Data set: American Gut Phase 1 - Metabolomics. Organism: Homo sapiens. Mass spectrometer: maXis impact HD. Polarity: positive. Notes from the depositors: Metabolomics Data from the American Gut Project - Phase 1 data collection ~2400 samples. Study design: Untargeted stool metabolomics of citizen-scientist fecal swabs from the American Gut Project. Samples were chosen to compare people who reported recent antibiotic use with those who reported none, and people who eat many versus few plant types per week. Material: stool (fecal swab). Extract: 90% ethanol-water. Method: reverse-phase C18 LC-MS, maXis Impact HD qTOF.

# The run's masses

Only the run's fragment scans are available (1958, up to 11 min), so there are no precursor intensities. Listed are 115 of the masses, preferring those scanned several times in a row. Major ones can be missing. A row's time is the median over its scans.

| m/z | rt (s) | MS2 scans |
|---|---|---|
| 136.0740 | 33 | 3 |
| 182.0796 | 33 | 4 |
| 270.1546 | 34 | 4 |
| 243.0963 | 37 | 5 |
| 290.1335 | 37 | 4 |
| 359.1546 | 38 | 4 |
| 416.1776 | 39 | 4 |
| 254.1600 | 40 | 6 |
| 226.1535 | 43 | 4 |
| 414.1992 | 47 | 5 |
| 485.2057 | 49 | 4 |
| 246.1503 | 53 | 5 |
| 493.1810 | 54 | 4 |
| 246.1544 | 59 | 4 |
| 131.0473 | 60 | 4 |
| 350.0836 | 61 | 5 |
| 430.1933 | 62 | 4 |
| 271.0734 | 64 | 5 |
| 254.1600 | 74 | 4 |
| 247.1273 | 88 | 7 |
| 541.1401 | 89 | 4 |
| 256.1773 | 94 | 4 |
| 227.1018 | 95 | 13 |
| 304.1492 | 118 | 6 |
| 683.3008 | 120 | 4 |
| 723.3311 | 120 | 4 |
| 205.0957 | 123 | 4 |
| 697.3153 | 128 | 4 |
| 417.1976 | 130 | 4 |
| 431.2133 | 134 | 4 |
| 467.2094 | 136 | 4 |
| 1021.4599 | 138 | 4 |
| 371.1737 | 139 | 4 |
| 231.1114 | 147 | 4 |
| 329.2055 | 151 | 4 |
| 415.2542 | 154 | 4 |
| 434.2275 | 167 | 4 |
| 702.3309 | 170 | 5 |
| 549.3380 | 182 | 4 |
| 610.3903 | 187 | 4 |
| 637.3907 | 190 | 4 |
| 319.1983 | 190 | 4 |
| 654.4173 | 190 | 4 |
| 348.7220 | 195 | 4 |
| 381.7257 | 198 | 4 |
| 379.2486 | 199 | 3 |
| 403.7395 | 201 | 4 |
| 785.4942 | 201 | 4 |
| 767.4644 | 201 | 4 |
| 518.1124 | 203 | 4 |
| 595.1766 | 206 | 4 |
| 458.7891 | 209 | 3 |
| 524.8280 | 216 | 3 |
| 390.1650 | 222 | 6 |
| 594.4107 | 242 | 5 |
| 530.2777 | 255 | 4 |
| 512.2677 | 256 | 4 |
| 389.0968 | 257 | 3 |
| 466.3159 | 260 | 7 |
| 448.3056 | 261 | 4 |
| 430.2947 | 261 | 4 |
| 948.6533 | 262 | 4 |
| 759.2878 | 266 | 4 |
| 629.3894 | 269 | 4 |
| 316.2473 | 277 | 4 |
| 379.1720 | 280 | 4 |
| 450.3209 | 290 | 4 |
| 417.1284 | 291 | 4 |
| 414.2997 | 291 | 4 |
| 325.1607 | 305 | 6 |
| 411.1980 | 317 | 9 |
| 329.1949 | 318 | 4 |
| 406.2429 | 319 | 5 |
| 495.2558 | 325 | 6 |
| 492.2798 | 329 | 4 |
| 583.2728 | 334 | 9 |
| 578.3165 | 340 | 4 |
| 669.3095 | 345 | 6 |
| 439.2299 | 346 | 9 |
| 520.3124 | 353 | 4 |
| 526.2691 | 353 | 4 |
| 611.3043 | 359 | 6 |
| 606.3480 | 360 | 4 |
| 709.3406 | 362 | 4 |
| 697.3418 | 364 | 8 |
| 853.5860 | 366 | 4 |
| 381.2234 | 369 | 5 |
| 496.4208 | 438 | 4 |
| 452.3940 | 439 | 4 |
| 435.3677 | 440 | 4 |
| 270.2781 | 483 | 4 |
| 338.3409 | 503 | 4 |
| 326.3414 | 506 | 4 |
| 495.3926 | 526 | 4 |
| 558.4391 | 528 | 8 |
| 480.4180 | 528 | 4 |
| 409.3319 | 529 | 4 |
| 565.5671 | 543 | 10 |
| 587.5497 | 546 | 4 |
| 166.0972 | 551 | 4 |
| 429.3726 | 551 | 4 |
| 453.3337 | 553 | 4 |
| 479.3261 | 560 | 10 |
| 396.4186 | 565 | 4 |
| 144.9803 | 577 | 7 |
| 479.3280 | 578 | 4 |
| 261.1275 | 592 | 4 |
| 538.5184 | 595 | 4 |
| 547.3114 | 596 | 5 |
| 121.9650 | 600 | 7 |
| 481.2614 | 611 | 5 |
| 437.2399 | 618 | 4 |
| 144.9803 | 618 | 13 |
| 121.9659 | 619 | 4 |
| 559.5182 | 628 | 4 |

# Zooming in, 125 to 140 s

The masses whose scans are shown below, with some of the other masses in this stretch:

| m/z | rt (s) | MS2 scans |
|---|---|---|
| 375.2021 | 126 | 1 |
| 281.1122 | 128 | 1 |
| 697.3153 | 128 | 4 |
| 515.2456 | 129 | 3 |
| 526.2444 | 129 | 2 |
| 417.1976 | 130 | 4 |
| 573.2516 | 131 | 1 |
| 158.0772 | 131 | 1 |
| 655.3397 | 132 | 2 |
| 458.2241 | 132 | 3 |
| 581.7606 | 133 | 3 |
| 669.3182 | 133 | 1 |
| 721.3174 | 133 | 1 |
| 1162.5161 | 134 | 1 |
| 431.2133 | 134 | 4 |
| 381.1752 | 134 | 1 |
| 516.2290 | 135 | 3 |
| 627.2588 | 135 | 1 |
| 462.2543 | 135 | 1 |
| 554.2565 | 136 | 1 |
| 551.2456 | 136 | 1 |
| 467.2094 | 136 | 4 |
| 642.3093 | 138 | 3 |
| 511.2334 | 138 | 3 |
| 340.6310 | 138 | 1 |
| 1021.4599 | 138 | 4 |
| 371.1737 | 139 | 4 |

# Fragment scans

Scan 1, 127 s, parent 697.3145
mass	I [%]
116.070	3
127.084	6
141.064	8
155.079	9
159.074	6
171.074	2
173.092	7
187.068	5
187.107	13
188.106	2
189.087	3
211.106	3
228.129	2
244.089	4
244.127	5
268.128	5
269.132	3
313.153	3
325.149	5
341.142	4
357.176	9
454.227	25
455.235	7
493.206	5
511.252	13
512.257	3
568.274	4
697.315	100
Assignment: Likely formula C29H44N8O12 ([M+H]+, ion C29H45N8O12+).
Assigned peaks:
116.070 = C5H10NO2+
141.064 = C6H9N2O2+
173.092 = C7H13N2O3+
187.107 = C8H15N2O3+
188.106 = C12H14NO+
228.129 = C5H18N5O5+
697.315 = C29H45N8O12+ (precursor)

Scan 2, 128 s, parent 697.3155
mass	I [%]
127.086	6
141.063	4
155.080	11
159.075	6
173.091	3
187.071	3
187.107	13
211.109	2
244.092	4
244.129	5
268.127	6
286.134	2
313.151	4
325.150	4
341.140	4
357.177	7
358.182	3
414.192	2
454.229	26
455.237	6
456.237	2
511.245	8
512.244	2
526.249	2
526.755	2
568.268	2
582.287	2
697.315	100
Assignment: Likely formula C29H44N8O12 ([M+H]+, ion C29H45N8O12+).
Assigned peaks:
127.086 = C6H11N2O+
155.080 = C7H11N2O2+
159.075 = C6H11N2O3+
173.091 = C7H13N2O3+
187.107 = C8H15N2O3+
211.109 = C15H15O+
568.268 = C24H38N7O9+ (loss of C5H7NO3)
582.287 = C25H40N7O9+ (loss of C4H5NO3)
697.315 = C29H45N8O12+ (precursor)

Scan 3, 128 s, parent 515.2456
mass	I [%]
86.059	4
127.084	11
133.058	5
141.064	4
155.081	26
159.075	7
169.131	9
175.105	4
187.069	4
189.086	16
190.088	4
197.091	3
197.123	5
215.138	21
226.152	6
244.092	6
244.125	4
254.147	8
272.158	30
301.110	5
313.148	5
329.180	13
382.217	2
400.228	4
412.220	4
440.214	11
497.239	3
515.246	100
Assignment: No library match. No confident formula. Mass differences fit C2H5NO2 to 440.214. Low-mass fragments fit 86.059 C4H8NO+.

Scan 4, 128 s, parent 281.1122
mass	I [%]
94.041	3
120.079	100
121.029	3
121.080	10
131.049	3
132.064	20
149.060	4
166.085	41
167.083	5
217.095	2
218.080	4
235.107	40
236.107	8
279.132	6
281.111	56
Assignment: [M+H]+ of C13H16N2O5; probably Asp-Phe, NC(CC(=O)O)C(=O)NC(Cc1ccccc1)C(=O)O or a near isomer.
Assigned peaks:
120.079 = C8H10N+ (loss of C5H7NO5)
132.064 = C5H10NO3+ (loss of C8H7NO2)
149.060 = C9H9O2+ (loss of C4H8N2O3)
166.085 = C9H12NO2+ (loss of C4H5NO3)
235.107 = C12H15N2O3+ (loss of CH2O2)
281.111 = C13H17N2O5+ (precursor)

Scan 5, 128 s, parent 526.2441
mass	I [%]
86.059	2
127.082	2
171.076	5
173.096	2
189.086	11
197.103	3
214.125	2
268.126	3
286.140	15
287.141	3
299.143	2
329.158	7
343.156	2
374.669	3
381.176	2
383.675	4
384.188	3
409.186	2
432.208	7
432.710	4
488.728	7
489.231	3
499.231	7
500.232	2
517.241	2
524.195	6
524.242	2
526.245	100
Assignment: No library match. No confident formula. Mass differences fit HCN to 499.231. Low-mass fragments fit 86.059 C4H8NO+.

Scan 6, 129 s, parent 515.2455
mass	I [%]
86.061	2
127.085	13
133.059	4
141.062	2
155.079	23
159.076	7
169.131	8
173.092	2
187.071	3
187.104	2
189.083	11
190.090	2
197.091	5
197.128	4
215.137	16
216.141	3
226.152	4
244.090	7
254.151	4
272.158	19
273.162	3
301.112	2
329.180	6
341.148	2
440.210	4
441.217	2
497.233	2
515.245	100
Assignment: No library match. Formula candidates: C20H39N2O13+, score 0.22. Mass differences fit C2H5NO2 to 440.210. Low-mass fragments fit 86.061 C4H8NO+.

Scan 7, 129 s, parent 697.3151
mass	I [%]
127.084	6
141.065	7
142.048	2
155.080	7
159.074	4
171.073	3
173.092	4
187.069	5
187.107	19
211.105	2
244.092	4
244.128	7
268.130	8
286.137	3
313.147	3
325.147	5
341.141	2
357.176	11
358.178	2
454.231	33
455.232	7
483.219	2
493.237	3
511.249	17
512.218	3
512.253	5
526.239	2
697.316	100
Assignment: Likely formula C29H44N8O12 ([M+H]+, ion C29H45N8O12+).
Assigned peaks:
141.065 = C6H9N2O2+
142.048 = C6H8NO3+
155.080 = C7H11N2O2+
173.092 = C7H13N2O3+
187.107 = C8H15N2O3+
697.316 = C29H45N8O12+ (precursor)

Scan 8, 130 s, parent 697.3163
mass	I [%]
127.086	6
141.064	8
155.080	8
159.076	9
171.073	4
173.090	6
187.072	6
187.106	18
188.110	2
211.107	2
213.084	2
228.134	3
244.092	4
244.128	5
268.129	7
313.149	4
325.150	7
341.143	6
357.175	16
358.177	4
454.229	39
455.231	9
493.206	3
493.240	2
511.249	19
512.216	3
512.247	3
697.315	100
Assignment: Likely formula C29H44N8O12 ([M+H]+, ion C29H45N8O12+).
Assigned peaks:
127.086 = C6H11N2O+
155.080 = C7H11N2O2+
159.076 = C6H11N2O3+
187.106 = C8H15N2O3+
211.107 = C10H15N2O3+
697.315 = C29H45N8O12+ (precursor)

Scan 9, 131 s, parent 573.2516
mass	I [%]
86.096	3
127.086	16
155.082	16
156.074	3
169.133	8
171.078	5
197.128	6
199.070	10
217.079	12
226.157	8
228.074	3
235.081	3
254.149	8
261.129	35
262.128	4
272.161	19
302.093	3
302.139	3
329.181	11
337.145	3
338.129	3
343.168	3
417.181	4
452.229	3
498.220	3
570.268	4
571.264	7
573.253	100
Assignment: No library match. Formula candidates: C28H37N4O9+, score 0.23. Low-mass fragments fit 86.096 C5H12N+.

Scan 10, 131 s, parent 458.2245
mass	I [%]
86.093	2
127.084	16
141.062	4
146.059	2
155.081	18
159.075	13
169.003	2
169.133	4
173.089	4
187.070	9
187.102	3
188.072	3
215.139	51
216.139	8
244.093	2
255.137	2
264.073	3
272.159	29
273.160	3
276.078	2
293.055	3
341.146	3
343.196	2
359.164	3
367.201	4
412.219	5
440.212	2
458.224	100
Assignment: Ion formula probably C19H32N5O8+. Likely class: Polypeptides.
Assigned peaks:
146.059 = C9H8NO+
155.081 = C7H11N2O2+
159.075 = C6H11N2O3+
169.133 = C9H17N2O+
187.070 = C7H11N2O4+
215.139 = C10H19N2O3+
216.139 = C14H18NO+
276.078 = C9H14N3O7+ (loss of C10H18N2O)
412.219 = C18H30N5O6+ (loss of CH2O2)
440.212 = C19H30N5O7+ (loss of H2O)
458.224 = C19H32N5O8+ (precursor)

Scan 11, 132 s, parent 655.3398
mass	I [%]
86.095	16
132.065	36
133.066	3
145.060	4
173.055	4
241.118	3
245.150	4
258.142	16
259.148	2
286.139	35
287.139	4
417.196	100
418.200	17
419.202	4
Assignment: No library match. No confident formula. Low-mass fragments fit 86.095 C5H12N+. Possible markers: 86.095 (leucine or isoleucine immonium).

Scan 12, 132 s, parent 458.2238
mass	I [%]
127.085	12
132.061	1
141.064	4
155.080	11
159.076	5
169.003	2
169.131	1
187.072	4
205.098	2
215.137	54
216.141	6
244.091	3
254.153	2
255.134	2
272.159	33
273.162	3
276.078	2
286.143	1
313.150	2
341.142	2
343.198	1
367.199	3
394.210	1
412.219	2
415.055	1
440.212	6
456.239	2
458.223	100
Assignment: Ion formula probably C19H32N5O8+. Likely class: Polypeptides.
Assigned peaks:
127.085 = C6H11N2O+
141.064 = C6H9N2O2+
155.080 = C7H11N2O2+
159.076 = C6H11N2O3+
187.072 = C7H11N2O4+
215.137 = C10H19N2O3+
244.091 = C9H14N3O5+
272.159 = C12H22N3O4+ (loss of C7H10N2O4)
276.078 = C9H14N3O7+ (loss of C10H18N2O)
367.199 = C17H27N4O5+ (loss of C2H5NO3)
440.212 = C19H30N5O7+ (loss of H2O)
458.223 = C19H32N5O8+ (precursor)

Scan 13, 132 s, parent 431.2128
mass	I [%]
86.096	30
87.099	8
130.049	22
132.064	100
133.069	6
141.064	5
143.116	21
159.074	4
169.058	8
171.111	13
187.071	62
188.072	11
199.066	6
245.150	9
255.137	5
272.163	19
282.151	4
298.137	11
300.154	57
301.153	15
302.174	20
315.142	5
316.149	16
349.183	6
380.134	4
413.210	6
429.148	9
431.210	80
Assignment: Likely formula C18H30N4O8 ([M+H]+, ion C18H31N4O8+). A better scan would help confirm this.
Assigned peaks:
86.096 = C5H12N+
130.049 = C5H8NO3+
132.064 = C5H10NO3+
141.064 = C6H9N2O2+
143.116 = C7H15N2O+
159.074 = C6H11N2O3+
171.111 = C8H15N2O2+
187.071 = C7H11N2O4+
272.163 = C17H22NO2+
282.151 = C11H24NO7+ (loss of C7H7N3O)
298.137 = C13H20N3O5+ (loss of C5H11NO3)
300.154 = C13H22N3O5+ (loss of C5H9NO3)
301.153 = C17H21N2O3+
316.149 = C13H22N3O6+ (loss of C5H9NO2)
431.210 = C18H31N4O8+ (precursor)

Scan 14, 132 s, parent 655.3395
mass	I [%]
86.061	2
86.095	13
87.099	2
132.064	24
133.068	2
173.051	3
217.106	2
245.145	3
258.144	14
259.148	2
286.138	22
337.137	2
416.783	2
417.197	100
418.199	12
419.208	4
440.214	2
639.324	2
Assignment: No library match. No confident formula. Low-mass fragments fit 132.064 C5H10NO3+, 86.095 C5H12N+.

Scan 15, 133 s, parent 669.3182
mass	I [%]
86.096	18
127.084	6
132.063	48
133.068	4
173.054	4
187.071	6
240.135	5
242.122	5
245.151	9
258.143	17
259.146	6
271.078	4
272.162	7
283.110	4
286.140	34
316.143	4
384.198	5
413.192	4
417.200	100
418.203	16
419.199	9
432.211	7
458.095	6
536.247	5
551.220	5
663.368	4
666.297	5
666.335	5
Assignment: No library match. No confident formula. Low-mass fragments fit 132.063 C5H10NO3+, 86.096 C5H12N+. Possible markers: 86.096 (leucine or isoleucine immonium).

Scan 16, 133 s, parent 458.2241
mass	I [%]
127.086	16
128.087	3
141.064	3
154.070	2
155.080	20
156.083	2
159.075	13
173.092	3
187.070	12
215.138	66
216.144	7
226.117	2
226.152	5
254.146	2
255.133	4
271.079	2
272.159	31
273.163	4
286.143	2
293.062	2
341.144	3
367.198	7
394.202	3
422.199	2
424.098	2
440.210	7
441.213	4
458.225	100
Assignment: Ion formula probably C19H32N5O8+. Likely class: Polypeptides.
Assigned peaks:
127.086 = C6H11N2O+
141.064 = C6H9N2O2+
155.080 = C7H11N2O2+
159.075 = C6H11N2O3+
187.070 = C7H11N2O4+
215.138 = C10H19N2O3+
226.152 = C11H20N3O2+
255.133 = C12H19N2O4+
272.159 = C12H22N3O4+ (loss of C7H10N2O4)
341.144 = C14H21N4O6+ (loss of C5H11NO2)
367.198 = C17H27N4O5+ (loss of C2H5NO3)
440.210 = C19H30N5O7+ (loss of H2O)
458.225 = C19H32N5O8+ (precursor)

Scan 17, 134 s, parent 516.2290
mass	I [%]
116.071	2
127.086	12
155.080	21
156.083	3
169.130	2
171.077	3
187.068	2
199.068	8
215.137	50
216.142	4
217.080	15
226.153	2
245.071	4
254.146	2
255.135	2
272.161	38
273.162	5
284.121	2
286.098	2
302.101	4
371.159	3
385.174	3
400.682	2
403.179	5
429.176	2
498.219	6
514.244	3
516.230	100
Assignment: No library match. No confident formula. Mass differences fit H2O to 498.219.

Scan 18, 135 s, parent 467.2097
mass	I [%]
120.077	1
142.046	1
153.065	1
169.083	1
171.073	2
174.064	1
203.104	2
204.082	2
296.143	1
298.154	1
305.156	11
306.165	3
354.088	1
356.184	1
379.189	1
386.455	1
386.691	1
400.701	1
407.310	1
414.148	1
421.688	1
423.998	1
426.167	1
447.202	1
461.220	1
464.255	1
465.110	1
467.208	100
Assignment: Likely formula C18H36O12 ([M+Na]+, ion C18H36NaO12+). A better scan would help confirm this.
Structure candidates for C18H36O12 [M+Na]+, most likely first:
OCCOCCOCCOCCOCCOCCOC1OC(CO)C(O)C(O)C1O (in silico): 11%
other: 89%
Assigned peaks:
305.156 = C12H26NaO7+ (loss of C6H10O5)
379.189 = C15H32NaO9+ (loss of C3H4O3)
467.208 = C18H36NaO12+ (precursor)

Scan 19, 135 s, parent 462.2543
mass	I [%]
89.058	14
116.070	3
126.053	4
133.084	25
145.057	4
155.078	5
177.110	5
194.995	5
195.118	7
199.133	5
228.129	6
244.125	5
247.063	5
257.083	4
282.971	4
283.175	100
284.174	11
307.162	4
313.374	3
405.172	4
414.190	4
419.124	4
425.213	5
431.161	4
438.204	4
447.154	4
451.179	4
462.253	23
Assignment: Comes out with scan 18, and together they fit one molecule, C18H36O12, as [M+Na]+ there and [M+NH4]+ here. The ion is then C18H40NO12+.
Structure candidates for C18H36O12 [M+NH4]+, most likely first:
OCCOCCOCCOCCOCCOCCOC1OC(CO)C(O)C(O)C1O (in silico): 17%
other: 83%
Assigned peaks:
89.058 = C4H9O2+
133.084 = C6H13O3+
177.110 = C8H17O4+
195.118 = C15H15+
199.133 = C11H19O3+
247.063 = C6H15O10+
283.175 = C12H27O7+ (loss of C6H13NO5)
462.253 = C18H40NO12+ (precursor)

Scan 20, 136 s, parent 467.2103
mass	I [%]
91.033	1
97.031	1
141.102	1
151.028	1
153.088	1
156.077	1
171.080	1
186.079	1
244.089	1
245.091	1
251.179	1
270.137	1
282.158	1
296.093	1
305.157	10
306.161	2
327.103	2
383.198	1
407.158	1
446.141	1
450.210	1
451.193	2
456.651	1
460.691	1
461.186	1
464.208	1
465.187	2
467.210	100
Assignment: Likely formula C18H36O12 ([M+Na]+, ion C18H36NaO12+). A better scan would help confirm this.
Structure candidates for C18H36O12 [M+Na]+, most likely first:
OCCOCCOCCOCCOCCOCCOC1OC(CO)C(O)C(O)C1O (in silico): 11%
other: 89%
Assigned peaks:
153.088 = C7H14NaO2+
171.080 = C12H11O+
467.210 = C18H36NaO12+ (precursor)

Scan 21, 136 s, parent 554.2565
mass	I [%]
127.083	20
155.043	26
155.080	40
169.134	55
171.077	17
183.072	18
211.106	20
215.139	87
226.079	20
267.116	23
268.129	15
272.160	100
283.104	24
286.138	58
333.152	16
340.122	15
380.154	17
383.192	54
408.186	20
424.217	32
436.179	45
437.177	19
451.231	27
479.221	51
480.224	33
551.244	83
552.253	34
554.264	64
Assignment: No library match. No confident formula. Mass differences fit C2H5NO2 to 479.221.

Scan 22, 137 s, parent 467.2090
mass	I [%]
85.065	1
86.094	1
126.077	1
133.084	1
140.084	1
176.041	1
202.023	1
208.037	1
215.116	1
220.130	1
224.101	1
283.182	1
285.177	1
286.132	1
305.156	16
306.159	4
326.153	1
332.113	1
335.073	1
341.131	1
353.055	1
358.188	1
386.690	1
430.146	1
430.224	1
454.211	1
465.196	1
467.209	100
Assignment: Likely formula C18H36O12 ([M+Na]+, ion C18H36NaO12+). A better scan would help confirm this.
Structure candidates for C18H36O12 [M+Na]+, most likely first:
OCCOCCOCCOCCOCCOCCOC1OC(CO)C(O)C(O)C1O (in silico): 11%
other: 89%
Assigned peaks:
85.065 = C5H9O+
133.084 = C6H13O3+
305.156 = C12H26NaO7+ (loss of C6H10O5)
467.209 = C18H36NaO12+ (precursor)

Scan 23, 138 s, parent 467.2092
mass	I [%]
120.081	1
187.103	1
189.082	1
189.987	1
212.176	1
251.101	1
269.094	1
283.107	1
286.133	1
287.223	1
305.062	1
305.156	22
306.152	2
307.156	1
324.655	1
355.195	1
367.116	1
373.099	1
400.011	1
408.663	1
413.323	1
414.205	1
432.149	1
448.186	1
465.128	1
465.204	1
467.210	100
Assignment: Likely formula C18H36O12 ([M+Na]+, ion C18H36NaO12+).
Structure candidates for C18H36O12 [M+Na]+, most likely first:
OCCOCCOCCOCCOCCOCCOC1OC(CO)C(O)C(O)C1O (in silico): 16%
other: 84%

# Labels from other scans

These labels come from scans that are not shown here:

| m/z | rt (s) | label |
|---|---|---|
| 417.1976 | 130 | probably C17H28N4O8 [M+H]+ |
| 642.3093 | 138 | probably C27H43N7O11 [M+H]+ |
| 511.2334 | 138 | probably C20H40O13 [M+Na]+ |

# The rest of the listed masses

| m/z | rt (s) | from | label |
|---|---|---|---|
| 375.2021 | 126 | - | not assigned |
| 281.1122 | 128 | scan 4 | likely Asp-Phe or an isomer, C13H16N2O5 [M+H]+ |
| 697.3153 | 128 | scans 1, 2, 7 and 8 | probably C29H44N8O12 [M+H]+ |
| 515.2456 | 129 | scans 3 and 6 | not assigned |
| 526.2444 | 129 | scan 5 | not assigned |
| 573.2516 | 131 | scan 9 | not assigned |
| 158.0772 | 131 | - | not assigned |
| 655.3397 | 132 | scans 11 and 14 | not assigned |
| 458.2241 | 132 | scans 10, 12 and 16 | tentatively C19H32N5O8+ |
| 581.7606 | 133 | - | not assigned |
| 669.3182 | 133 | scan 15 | not assigned |
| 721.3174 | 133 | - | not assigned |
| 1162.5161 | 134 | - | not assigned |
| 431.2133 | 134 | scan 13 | probably C18H30N4O8 [M+H]+ |
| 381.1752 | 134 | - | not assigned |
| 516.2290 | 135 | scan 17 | not assigned |
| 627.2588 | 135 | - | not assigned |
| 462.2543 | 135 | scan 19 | probably C18H36O12 [M+NH4]+ |
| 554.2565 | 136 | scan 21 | not assigned |
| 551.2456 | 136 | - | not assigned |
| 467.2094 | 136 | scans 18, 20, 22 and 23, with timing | probably [M+Na]+ of the molecule that gives 462.2543 (C18H36O12) |
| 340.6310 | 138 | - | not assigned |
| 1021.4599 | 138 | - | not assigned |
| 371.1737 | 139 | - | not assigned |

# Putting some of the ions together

- At 135 s, 2 masses probably come from one molecule, C18H36O12: 462.2543 [M+NH4]+ and 467.2094 [M+Na]+.